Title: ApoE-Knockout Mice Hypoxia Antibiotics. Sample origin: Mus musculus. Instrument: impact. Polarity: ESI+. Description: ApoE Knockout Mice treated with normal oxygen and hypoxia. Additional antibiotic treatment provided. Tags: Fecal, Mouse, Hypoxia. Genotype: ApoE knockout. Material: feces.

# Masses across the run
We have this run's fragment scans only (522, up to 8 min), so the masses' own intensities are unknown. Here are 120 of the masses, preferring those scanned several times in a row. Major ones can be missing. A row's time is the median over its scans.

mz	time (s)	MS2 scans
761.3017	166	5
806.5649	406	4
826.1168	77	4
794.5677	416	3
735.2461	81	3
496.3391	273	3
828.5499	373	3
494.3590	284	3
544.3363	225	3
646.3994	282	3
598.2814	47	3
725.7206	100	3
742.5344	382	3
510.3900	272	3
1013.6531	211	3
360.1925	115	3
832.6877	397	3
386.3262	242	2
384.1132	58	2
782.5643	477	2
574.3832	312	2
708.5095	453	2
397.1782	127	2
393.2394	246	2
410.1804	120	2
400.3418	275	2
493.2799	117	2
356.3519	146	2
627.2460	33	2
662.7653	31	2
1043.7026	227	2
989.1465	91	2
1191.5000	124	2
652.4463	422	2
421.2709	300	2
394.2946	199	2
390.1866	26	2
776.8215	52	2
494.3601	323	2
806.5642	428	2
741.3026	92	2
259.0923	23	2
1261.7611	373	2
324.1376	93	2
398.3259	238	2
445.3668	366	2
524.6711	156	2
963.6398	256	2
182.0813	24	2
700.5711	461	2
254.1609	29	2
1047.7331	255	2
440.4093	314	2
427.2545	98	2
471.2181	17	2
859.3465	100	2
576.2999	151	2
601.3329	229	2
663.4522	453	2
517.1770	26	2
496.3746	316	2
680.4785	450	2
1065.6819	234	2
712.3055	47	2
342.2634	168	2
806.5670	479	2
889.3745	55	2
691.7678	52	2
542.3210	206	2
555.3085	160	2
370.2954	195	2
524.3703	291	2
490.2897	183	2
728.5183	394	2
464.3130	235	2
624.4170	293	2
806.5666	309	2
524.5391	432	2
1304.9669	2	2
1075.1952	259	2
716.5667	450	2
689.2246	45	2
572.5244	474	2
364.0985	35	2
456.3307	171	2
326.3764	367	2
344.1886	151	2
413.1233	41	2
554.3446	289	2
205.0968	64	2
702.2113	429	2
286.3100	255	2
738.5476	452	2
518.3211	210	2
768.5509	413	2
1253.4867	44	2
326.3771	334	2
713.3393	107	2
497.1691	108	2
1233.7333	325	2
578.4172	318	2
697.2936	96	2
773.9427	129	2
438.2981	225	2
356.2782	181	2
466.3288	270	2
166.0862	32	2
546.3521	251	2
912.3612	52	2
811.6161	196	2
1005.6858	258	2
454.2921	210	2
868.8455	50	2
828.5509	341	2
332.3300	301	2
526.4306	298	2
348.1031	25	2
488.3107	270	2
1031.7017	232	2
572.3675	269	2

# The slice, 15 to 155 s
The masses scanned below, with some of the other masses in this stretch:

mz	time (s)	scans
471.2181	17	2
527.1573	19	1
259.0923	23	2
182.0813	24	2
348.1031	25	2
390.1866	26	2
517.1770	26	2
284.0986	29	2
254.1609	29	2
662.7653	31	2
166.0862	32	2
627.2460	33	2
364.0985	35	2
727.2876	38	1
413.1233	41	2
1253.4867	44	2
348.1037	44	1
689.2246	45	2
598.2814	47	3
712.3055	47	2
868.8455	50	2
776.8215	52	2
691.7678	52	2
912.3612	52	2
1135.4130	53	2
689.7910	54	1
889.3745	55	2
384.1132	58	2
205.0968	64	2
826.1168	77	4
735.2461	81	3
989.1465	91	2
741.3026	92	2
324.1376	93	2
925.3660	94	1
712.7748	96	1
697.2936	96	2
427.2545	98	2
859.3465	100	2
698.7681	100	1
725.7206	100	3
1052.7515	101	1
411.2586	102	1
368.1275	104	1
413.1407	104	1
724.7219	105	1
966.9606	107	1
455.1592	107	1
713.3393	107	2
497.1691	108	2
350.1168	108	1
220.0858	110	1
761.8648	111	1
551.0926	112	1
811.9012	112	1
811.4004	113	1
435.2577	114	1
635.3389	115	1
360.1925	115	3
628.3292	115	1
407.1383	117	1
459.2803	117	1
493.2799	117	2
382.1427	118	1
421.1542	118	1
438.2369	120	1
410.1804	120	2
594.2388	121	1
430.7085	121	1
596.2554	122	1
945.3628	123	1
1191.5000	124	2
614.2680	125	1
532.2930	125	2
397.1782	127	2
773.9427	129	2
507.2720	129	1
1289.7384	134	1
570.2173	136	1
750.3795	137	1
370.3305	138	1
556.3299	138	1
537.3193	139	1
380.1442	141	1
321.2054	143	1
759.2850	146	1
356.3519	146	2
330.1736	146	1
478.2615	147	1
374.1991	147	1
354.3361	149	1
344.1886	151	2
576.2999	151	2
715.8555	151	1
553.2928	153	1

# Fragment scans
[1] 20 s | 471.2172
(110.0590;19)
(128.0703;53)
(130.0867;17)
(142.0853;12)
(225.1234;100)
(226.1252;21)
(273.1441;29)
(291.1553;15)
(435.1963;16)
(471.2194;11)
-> Fragment formulas: 273.1441 C12H21N2O5+, 225.1234 C11H17N2O3+, 128.0703 C6H10NO2+, 110.0590 C6H8NO+. Composition C18H35N2O12+; not identified further. (p = 0.98)

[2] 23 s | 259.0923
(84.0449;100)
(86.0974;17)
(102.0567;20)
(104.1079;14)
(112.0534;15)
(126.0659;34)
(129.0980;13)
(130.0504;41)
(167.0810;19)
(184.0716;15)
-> Assigned ions: 167.0810 C8H11N2O2+, 130.0504 C5H8NO3+, 84.0449 C4H6NO+. Composition C10H15N2O6+; not identified further. (p = 0.98). Class: Carboxylic acids and derivatives.
Ranked candidates: .gamma.-Glutamyl-L-glutamic Acid, NC(CCC(=O)NC(CCC(=O)O)C(=O)O)C(=O)O as [M+H-H2O]+, p=0.11; O=C(O)CCC1N=C(O)C(CCC(=O)O)N=C1O as [M+H]+, p=0.08; PyroGlu-Glu, O=C(O)CCC(NC(=O)C1CCC(=O)N1)C(=O)O as [M+H]+, p=0.06; C#CC(O)C(NC(=O)CCC(N)C(=O)O)C(=O)O as [M+H]+, p=0.03; Glu-glu, NC(CCC(=O)O)C(=O)NC(CCC(=O)O)C(=O)O as [M+H-H2O]+, p=0.03; none of these, p=0.69

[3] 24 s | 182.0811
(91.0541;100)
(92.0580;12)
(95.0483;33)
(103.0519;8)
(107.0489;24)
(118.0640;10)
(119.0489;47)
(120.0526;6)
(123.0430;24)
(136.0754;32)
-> Neutral losses: CH2O2 to 136.0754, C2H5NO2 to 107.0489. [M+H]+ of C9H11NO3; best candidate, uncertain: Tyrosine, NC(Cc1ccc(O)cc1)C(=O)O. (p = 0.61).
Ranked candidates for C9H11NO3 [M+H]+: Tyrosine, NC(Cc1ccc(O)cc1)C(=O)O, p=0.61; none of these, p=0.39

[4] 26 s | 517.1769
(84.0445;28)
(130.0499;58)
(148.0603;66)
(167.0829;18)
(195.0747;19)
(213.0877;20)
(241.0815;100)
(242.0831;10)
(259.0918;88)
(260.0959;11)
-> Assigned product ions: 259.0918 C10H15N2O6+, 241.0815 C10H13N2O5+, 148.0603 C5H10NO4+, 130.0499 C5H8NO3+, 84.0445 C4H6NO+. Composition C20H29N4O12+; not identified further. (p = 0.92)

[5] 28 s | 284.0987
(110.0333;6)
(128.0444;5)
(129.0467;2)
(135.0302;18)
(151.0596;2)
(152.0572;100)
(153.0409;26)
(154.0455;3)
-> Assigned product ions: 153.0409 C5H5N4O2+, 152.0572 C5H6N5O+, 135.0302 C5H3N4O+, 128.0444 C4H6N3O2+. Ion C10H14N5O5+, likely [M+H]+ of C10H13N5O5; structure open. (p = 0.97). Class: Purine nucleosides.
Ranked candidates for C10H13N5O5 [M+H]+: Guanosine, Nc1nc2c(ncn2C2OC(CO)C(O)C2O)c(=O)[nH]1, p=0.42; none of these, p=0.58

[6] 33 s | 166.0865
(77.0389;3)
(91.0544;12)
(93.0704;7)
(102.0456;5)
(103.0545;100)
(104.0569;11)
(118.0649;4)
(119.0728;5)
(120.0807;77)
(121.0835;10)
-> [M+H]+, C9H11NO2, NC(Cc1ccccc1)C(=O)O, Phenylalanine [level 2] Regioisomers cannot be ruled out by MS2.

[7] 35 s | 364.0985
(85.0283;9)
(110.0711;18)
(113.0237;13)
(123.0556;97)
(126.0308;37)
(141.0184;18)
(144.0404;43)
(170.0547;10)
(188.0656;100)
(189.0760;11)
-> Assigned product ions: 188.0656 C6H10N3O4+, 144.0404 C4H6N3O3+, 141.0184 C6H5O4+, 123.0556 C6H7N2O+, 113.0237 C5H5O3+, 110.0711 C5H8N3+. Ion C12H18N3O10+, likely [M+H]+ of C12H17N3O10; structure open. (p = 0.92).
Ranked candidates for C12H17N3O10 [M+H]+: O=C(O)C1OC(OCCn2c([N+](=O)[O-])cnc2CO)C(O)C(O)C1O, p=0.48; O=C(O)C1OC(OCc2ncc([N+](=O)[O-])n2CCO)C(O)C(O)C1O (in silico), p=0.08; none of these, p=0.44

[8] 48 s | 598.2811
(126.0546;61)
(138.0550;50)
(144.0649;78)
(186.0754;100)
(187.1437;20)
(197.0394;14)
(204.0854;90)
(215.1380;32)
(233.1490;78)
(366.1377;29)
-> Assigned ions: 233.1490 C10H21N2O4+, 204.0854 C8H14NO5+, 186.0754 C8H12NO4+, 144.0649 C6H10NO3+, 138.0550 C7H8NO2+, 126.0546 C6H8NO2+. Ion C24H44N3O14+, likely [M+H]+ of C24H43N3O14; structure open. (p = 0.96). Class: Organooxygen compounds.
Ranked candidates for C24H43N3O14 [M+H]+: CCC(C)C(NC(=O)C(N)C(C)OC1OC(CO)C(O)C(OC2OC(CO)C(O)C(O)C2O)C1NC(C)=O)C(=O)O (in silico), p=0.08; CC(=O)NC1C(OC(C)C(N)C(=O)NC(CC(C)C)C(=O)O)OC(CO)C(O)C1OC1OC(CO)C(O)C(O)C1O (in silico), p=0.04; none of these, p=0.88

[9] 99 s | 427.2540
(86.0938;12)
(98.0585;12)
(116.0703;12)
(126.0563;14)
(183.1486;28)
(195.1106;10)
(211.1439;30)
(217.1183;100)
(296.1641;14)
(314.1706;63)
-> Ion C20H35N4O6+, likely [M+H]+ of C20H34N4O6; structure open. (p = 0.94).
Ranked candidates for C20H34N4O6 [M+H]+: CC(C)CC(N)C(=O)N1CCCC1C(=O)N1CCCC1C(=O)NC(C(=O)O)C(C)O (in silico), p=0.12; CCC(C)C(N)C(=O)N1CCCC1C(=O)N1CCCC1C(=O)NC(C(=O)O)C(C)O (in silico), p=0.08; none of these, p=0.80

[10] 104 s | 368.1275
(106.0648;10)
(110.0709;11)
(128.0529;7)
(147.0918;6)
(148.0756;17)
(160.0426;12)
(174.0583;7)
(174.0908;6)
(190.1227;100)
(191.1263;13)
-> Assigned product ions: 190.1227 C12H16NO+, 160.0426 C6H10NO2S+, 148.0756 C9H10NO+, 110.0709 C5H8N3+. Ion formula probably C16H22N3O5S+. (p = 0.68).
Ranked candidates for C16H21N3O5S [M+H]+: CC1(C)SC(C(NC(=O)C(N)c2ccccc2)C(=O)O)NC1C(=O)O, p=0.39; CC1(C)SC(C(NC(=O)C(N)c2ccccc2)C2OO2)NC1C(=O)O, p=0.03; CC(C)(S)C(N=CC(NC(=O)C(N)c1ccccc1)C(=O)O)C(=O)O (in silico), p=0.03; none of these, p=0.55

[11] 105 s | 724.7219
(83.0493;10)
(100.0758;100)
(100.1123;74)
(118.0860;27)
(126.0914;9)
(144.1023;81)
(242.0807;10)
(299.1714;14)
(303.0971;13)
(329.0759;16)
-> Low-mass fragments fit 144.1023 C7H14NO2+, 118.0860 C5H12NO2+, 100.1123 C6H14N+, 100.0758 C5H10NO+, 83.0493 C5H7O+. Formula: undetermined. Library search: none.

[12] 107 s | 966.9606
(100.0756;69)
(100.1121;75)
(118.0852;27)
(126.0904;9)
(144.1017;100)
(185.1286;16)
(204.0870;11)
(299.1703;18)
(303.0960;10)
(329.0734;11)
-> Low-mass fragments fit 144.1017 C7H14NO2+, 100.1121 C6H14N+, 100.0756 C5H10NO+. Formula: undetermined. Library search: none.

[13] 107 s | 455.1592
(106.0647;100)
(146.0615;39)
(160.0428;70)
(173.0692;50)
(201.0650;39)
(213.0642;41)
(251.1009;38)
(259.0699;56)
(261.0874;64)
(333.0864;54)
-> Peaks explained: 160.0428 C6H10NO2S+, 106.0647 C7H8N+. Ion C19H27N4O7S+, likely [M+H]+ of C19H26N4O7S; structure open. (p = 0.80).
Ranked candidates for C19H26N4O7S [M+H]+: CC1(C)SC(C(NC(=O)C(N)c2ccccc2)C(=O)NC(CO)C(=O)O)NC1C(=O)O (in silico), p=0.15; none of these, p=0.85

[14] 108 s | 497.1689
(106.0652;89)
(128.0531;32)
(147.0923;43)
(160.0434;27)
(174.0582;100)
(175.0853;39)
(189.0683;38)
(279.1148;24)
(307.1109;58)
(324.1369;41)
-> Reads as calcium adduct ion (CaC17H35N3O9S+). (p = 0.57)

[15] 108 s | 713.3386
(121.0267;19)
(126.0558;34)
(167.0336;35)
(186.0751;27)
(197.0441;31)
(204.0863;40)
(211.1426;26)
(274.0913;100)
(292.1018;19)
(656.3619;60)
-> Formula: undetermined. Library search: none.

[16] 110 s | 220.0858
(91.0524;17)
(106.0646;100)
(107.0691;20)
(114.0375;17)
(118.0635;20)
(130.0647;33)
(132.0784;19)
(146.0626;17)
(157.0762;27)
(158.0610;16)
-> Low-mass fragments fit 157.0762 C10H9N2+, 130.0647 C9H8N+. Candidate ion formulas, none certain: C14H10N3+, score 0.11. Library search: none.

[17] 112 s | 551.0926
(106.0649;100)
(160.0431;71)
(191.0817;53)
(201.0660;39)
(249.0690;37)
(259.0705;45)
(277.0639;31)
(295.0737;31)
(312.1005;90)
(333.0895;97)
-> Low-mass fragments fit 106.0649 C7H8N+. Formula: undetermined. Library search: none.

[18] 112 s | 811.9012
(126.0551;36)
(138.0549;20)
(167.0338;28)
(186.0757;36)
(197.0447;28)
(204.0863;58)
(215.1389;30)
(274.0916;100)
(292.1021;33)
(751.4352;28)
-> Low-mass fragments fit 138.0549 C7H8NO2+, 126.0551 C6H8NO2+. Formula: undetermined. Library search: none.

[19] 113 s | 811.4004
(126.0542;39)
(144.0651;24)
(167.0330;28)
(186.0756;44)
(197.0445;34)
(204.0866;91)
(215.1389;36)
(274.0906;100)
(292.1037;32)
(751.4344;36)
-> Low-mass fragments fit 144.0651 C6H10NO3+. Formula: undetermined. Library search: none.

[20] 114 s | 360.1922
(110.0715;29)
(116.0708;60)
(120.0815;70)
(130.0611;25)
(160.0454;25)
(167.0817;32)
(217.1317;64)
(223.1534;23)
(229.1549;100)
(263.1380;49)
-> Ion C19H26N3O4+, likely [M+H]+ of C19H25N3O4; structure open. A better scan would help confirm this. (p = 0.72).
Ranked candidates for C19H25N3O4 [M+H]+: Phe-Pro-Pro, NC(Cc1ccccc1)C(=O)N1CCCC1C(=O)N1CCCC1C(=O)O, p=0.27; Pro-Phe-Pro, O=C(NC(Cc1ccccc1)C(=O)N1CCCC1C(=O)O)C1CCCN1, p=0.07; none of these, p=0.66

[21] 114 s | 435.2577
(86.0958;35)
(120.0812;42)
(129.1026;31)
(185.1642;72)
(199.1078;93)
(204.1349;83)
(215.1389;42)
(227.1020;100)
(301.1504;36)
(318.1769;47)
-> Low-mass fragments fit 129.1026 C6H13N2O+, 120.0812 C8H10N+, 86.0958 C5H12N+. Formula: undetermined. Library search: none.

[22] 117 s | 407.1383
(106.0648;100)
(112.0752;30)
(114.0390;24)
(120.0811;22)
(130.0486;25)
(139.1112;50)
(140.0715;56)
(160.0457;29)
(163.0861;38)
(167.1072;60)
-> [M+H]+ of C18H22N4O5S; a weak lead is CC1(C)SC2C(NC(=O)C(NC(=O)CN)c3ccccc3)C(=O)N2C1C(=O)O or something close to it. (p = 0.50).
Ranked candidates for C18H22N4O5S [M+H]+: CC1(C)SC2C(NC(=O)C(NC(=O)CN)c3ccccc3)C(=O)N2C1C(=O)O, p=0.35; CNC(=O)NC(C(=O)NC1C(=O)N2C1SC(C)(C)C2C(=O)O)c1ccccc1, p=0.10; CC1(C)SC2C(NC(=O)C(N)c3ccccc3)C(=O)N2C1C(=O)NCC(=O)O (in silico), p=0.03; none of these, p=0.52

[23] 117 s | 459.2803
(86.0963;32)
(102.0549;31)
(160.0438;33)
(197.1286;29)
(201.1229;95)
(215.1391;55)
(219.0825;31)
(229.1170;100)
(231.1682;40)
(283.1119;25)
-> Ion formula probably C21H39N4O7+. (p = 0.54)

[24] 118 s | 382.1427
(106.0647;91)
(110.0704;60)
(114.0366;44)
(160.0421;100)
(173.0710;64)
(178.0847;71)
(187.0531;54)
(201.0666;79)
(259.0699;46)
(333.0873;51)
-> Ion C17H24N3O5S+, likely [M+H]+ of C17H23N3O5S; structure open. A better scan would help confirm this. (p = 0.81).
Ranked candidates for C17H23N3O5S [M+H]+: COC(=O)C(NC(=O)C(N)c1ccccc1)C1NC(C(=O)O)C(C)(C)S1 (in silico), p=0.07; CC1(C)SC(CC(NC(=O)C(N)c2ccccc2)C(=O)O)NC1C(=O)O, p=0.03; none of these, p=0.90

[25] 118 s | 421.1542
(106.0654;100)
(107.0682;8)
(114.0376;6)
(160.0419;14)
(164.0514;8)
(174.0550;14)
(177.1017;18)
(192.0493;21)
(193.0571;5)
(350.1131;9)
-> [M+H]+ of C19H24N4O5S; a weak lead is CC(N)C(=O)NC(C(=O)NC1C(=O)N2C1SC(C)(C)C2C(=O)O)c1ccccc1 or something close to it. (p = 0.60) Class: Peptidomimetics.

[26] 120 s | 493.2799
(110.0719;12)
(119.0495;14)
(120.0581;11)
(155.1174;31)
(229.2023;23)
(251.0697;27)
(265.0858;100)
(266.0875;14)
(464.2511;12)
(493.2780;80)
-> Peaks explained: 265.0858 C17H13O3+, 251.0697 C16H11O3+, 155.1174 C8H15N2O+. Ion C28H37N4O4+, likely [M+H]+ of C28H36N4O4; structure open. (p = 0.90).
Ranked candidates for C28H36N4O4 [M+H]+: O=C1C2c3cc(ccc3OC2c2ccc(O)cc2)C2CC(O)=NCCCN1CCCCNCCCN2, p=0.27; O=C1CC2NCCCNCCCCN(CCCN1)C(=O)C=Cc1ccc(O)c(c1)Oc1ccc2cc1, p=0.15; O=C1CC2NCCCNCCCCN(CCCN1)C(=O)C1c3c(cccc32)OC1c1ccc(O)cc1, p=0.14; none of these, p=0.44

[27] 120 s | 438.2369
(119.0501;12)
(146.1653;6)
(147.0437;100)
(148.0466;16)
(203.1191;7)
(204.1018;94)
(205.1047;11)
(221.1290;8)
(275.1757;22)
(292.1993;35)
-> Assigned ions: 204.1018 C12H14NO2+, 147.0437 C9H7O2+. Likely Dicoumaroyl Spermidine, O=C(C=Cc1ccc(O)cc1)NCCCCNCCCNC(=O)C=Cc1ccc(O)cc1 (C25H31N3O4, [M+H]+). (p = 0.77).
Ranked candidates for C25H31N3O4 [M+H]+: Dicoumaroyl Spermidine, O=C(C=Cc1ccc(O)cc1)NCCCCNCCCNC(=O)C=Cc1ccc(O)cc1, p=0.77; O=C1CC(c2ccc(O)cc2)NCCCN(C(=O)C=Cc2ccc(O)cc2)CCCCN1, p=0.07; none of these, p=0.16

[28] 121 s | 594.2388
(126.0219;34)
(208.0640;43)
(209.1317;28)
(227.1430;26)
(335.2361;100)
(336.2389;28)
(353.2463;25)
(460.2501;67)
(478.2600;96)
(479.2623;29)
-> Peaks explained: 353.2463 C24H33O2+, 335.2361 C24H31O+, 227.1430 C16H19O+, 209.1317 C16H17+, 208.0640 C7H14NO4S+, 126.0219 C2H8NO3S+. Ion C26H44NO10S2+, likely [M+H]+ of C26H43NO10S2; structure open. (p = 0.86).
Ranked candidates for C26H43NO10S2 [M+H]+: CC(CCC(=O)NCCS(=O)(=O)O)C1CCC2C3C(=O)CC4CC(OS(=O)(=O)O)CCC4(C)C3CC(O)C12C (in silico), p=0.04; CC(CCC(=O)NCCS(=O)(=O)O)C1CCC2C3C(OS(=O)(=O)O)CC4CC(=O)CCC4(C)C3CC(O)C12C (in silico), p=0.03; CC(CCC(=O)NCCS(=O)(=O)O)C1CCC2C3C(O)CC4CC(=O)CCC4(C)C3CC(OS(=O)(=O)O)C12C (in silico), p=0.03; none of these, p=0.90

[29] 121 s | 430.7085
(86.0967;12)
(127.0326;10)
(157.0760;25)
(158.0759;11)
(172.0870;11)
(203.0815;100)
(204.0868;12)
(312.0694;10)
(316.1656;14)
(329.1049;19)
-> Low-mass fragments fit 157.0760 C10H9N2+, 86.0967 C5H12N+. Formula: undetermined. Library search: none.

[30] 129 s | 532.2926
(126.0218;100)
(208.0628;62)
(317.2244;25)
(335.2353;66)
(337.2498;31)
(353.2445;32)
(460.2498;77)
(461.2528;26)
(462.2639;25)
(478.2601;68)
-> Assigned ions: 478.2601 C26H40NO5S+, 460.2498 C26H38NO4S+, 335.2353 C24H31O+, 126.0218 C2H8NO3S+. Composition C26H46NO8S+; not identified further. (p = 1.00)

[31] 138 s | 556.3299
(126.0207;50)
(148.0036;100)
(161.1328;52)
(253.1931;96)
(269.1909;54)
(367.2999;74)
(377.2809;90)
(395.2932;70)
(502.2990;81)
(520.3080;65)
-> Neutral losses: 2 H2O to 520.3080, 3 H2O to 502.2990. Assigned product ions: 520.3080 C29H46NO5S+, 502.2990 C29H44NO4S+, 395.2932 C27H39O2+, 367.2999 C26H39O+, 161.1328 C12H17+, 126.0207 C2H8NO3S+. Ion C29H50NO7S+, likely [M+H]+ of C29H49NO7S; structure open. (p = 0.82).
Ranked candidates for C29H49NO7S [M+H]+: CC(=CCCC(C)C1CCC2C3C(O)C(O)C4CC(O)CCC4(C)C3CCC12C)C(=O)NCCS(=O)(=O)O (in silico), p=0.07; CC(CCCC(C)C1CCC2C3C(=O)CC4CC(O)CCC4(C)C3CC(O)C12C)C(=O)NCCS(=O)(=O)O (in silico), p=0.03; none of these, p=0.90

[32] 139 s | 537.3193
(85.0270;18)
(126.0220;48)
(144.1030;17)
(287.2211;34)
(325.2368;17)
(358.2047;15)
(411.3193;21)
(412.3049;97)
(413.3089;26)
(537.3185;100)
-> Fragments: 412.3049 C23H42NO5+, 411.3193 C23H43N2O4+, 358.2047 C18H32NO4S+, 325.2368 C19H33O4+, 287.2211 C16H31O4+, 126.0220 C2H8NO3S+. Ion C25H49N2O8S+, likely [M+H]+ of C25H48N2O8S; structure open. (p = 0.92). Class: Fatty Acyls.
Ranked candidates for C25H48N2O8S [M+H]+: C[N+](C)(C)CC(CC(=O)[O-])OC(=O)CCCCCCCCCCCCCCC(=O)NCCS(=O)(=O)O (in silico), p=0.22; none of these, p=0.78

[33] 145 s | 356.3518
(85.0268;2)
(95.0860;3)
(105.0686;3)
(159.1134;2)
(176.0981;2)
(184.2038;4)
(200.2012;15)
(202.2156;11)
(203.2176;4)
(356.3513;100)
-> Fragments: 202.2156 C12H28NO+, 200.2012 C12H26NO+, 95.0860 C7H11+. Composition C22H46NO2+; not identified further. (p = 0.92)

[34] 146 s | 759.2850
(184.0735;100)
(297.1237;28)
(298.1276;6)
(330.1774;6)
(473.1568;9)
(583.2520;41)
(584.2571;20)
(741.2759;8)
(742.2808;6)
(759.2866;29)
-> Formula C38H37F3N8O6 ([M+H]+), rings plus double bonds: 23. No structure assigned.

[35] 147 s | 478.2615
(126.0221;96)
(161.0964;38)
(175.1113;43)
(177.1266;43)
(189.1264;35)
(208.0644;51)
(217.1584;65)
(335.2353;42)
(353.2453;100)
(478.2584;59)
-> Formula: undetermined. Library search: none.

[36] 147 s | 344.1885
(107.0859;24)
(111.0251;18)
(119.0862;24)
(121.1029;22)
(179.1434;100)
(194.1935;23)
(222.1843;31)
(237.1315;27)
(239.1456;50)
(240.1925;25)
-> Fragments: 239.1456 C14H23OS+, 222.1843 C14H24NO+, 179.1434 C12H19O+, 119.0862 C9H11+, 107.0859 C8H11+. Ion formula probably C17H30NO4S+. (p = 0.80).
Ranked candidates for C17H29NO4S [M+H]+: CCC12CC3CC(O)(C1)CC(C(=O)NCCS(=O)(=O)CC)(C3)C2, p=0.16; none of these, p=0.84

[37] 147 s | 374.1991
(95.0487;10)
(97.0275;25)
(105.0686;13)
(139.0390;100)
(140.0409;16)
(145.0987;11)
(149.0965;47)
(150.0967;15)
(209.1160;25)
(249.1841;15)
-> Low-mass fragments fit 139.0390 C7H7O3+, 95.0487 C6H7O+. Formula: undetermined. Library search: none.

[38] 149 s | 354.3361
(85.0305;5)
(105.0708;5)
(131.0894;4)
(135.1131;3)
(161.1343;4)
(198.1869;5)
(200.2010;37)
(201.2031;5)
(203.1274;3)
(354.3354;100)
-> Composition C22H44NO2+; not identified further. (p = 0.90)

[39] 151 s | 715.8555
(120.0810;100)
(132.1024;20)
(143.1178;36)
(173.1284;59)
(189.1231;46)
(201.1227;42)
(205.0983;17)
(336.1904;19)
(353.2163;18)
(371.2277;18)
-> Low-mass fragments fit 173.1284 C8H17N2O2+, 143.1178 C7H15N2O+, 120.0810 C8H10N+. Formula: undetermined. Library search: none.

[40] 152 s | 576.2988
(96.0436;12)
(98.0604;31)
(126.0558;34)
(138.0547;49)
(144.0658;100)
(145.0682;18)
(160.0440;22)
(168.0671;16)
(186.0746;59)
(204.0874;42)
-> Ion formula probably C27H46NO12+. A better scan would help confirm this.

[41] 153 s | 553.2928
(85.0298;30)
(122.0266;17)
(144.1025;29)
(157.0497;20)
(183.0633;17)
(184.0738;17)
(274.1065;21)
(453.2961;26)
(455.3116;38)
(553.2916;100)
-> Formula: undetermined. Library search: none.

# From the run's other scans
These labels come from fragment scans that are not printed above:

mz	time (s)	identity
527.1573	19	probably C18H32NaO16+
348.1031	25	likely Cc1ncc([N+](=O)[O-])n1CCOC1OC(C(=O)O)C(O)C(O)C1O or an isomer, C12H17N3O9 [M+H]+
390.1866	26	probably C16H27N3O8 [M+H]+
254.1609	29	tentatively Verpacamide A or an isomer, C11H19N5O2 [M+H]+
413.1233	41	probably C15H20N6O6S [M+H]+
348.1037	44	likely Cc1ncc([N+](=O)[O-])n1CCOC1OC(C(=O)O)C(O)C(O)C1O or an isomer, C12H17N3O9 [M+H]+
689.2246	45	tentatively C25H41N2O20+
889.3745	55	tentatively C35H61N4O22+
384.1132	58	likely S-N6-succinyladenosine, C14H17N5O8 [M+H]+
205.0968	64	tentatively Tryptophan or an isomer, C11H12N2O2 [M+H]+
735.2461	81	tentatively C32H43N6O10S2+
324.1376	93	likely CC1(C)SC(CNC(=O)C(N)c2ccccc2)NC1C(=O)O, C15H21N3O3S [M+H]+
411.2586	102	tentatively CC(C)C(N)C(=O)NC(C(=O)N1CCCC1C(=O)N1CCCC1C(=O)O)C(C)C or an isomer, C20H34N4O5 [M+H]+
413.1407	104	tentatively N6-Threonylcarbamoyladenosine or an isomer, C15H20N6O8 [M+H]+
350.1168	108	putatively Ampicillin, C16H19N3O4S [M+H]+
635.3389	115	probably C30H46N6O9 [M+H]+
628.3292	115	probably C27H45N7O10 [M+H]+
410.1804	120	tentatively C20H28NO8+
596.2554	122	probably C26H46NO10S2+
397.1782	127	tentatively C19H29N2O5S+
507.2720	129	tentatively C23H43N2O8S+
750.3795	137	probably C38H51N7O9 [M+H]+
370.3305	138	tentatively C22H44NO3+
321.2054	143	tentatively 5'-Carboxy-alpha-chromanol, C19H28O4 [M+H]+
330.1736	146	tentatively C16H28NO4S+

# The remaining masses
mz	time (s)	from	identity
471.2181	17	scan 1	C18H35N2O12+
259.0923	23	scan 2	C10H15N2O6+
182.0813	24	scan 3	tentatively Tyrosine, C9H11NO3 [M+H]+
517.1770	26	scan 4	C20H29N4O12+
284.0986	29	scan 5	probably C10H13N5O5 [M+H]+
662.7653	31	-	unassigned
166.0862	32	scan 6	putatively Phenylalanine, C9H11NO2 [M+H]+
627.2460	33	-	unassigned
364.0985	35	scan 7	probably C12H17N3O10 [M+H]+
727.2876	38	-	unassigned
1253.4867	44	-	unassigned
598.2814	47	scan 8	probably C24H43N3O14 [M+H]+
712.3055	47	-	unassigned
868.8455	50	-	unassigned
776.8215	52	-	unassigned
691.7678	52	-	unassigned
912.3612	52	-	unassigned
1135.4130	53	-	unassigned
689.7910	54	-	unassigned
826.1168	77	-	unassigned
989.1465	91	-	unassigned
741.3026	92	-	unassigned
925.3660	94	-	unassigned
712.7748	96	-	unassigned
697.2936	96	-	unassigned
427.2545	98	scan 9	probably C20H34N4O6 [M+H]+
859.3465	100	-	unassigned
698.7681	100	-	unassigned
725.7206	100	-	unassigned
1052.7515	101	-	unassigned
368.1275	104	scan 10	tentatively C16H22N3O5S+
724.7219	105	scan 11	unassigned
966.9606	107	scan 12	unassigned
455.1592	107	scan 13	probably C19H26N4O7S [M+H]+
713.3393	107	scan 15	unassigned
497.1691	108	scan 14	probably a calcium adduct ion
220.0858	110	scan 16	unassigned
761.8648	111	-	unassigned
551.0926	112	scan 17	unassigned
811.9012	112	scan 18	unassigned
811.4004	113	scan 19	unassigned
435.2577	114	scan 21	unassigned
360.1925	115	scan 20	probably C19H25N3O4 [M+H]+
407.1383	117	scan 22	tentatively CC1(C)SC2C(NC(=O)C(NC(=O)CN)c3ccccc3)C(=O)N2C1C(=O)O or an isomer, C18H22N4O5S [M+H]+
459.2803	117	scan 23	tentatively C21H39N4O7+
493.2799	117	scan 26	probably C28H36N4O4 [M+H]+
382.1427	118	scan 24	probably C17H23N3O5S [M+H]+
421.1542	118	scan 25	tentatively CC(N)C(=O)NC(C(=O)NC1C(=O)N2C1SC(C)(C)C2C(=O)O)c1ccccc1 or an isomer, C19H24N4O5S [M+H]+
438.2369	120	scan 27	likely Dicoumaroyl Spermidine, C25H31N3O4 [M+H]+
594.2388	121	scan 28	probably C26H43NO10S2 [M+H]+
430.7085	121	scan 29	unassigned
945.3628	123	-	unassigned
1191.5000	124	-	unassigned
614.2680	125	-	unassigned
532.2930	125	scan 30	C26H46NO8S+
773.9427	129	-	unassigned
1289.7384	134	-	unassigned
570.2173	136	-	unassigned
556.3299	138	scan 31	probably C29H49NO7S [M+H]+
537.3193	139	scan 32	probably C25H48N2O8S [M+H]+
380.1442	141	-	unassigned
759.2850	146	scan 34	probably C38H37F3N8O6 [M+H]+
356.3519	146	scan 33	C22H46NO2+
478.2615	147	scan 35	unassigned
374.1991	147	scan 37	unassigned
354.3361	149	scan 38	C22H44NO2+
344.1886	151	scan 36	tentatively C17H30NO4S+
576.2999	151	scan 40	tentatively C27H46NO12+
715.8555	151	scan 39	unassigned
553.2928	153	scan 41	unassigned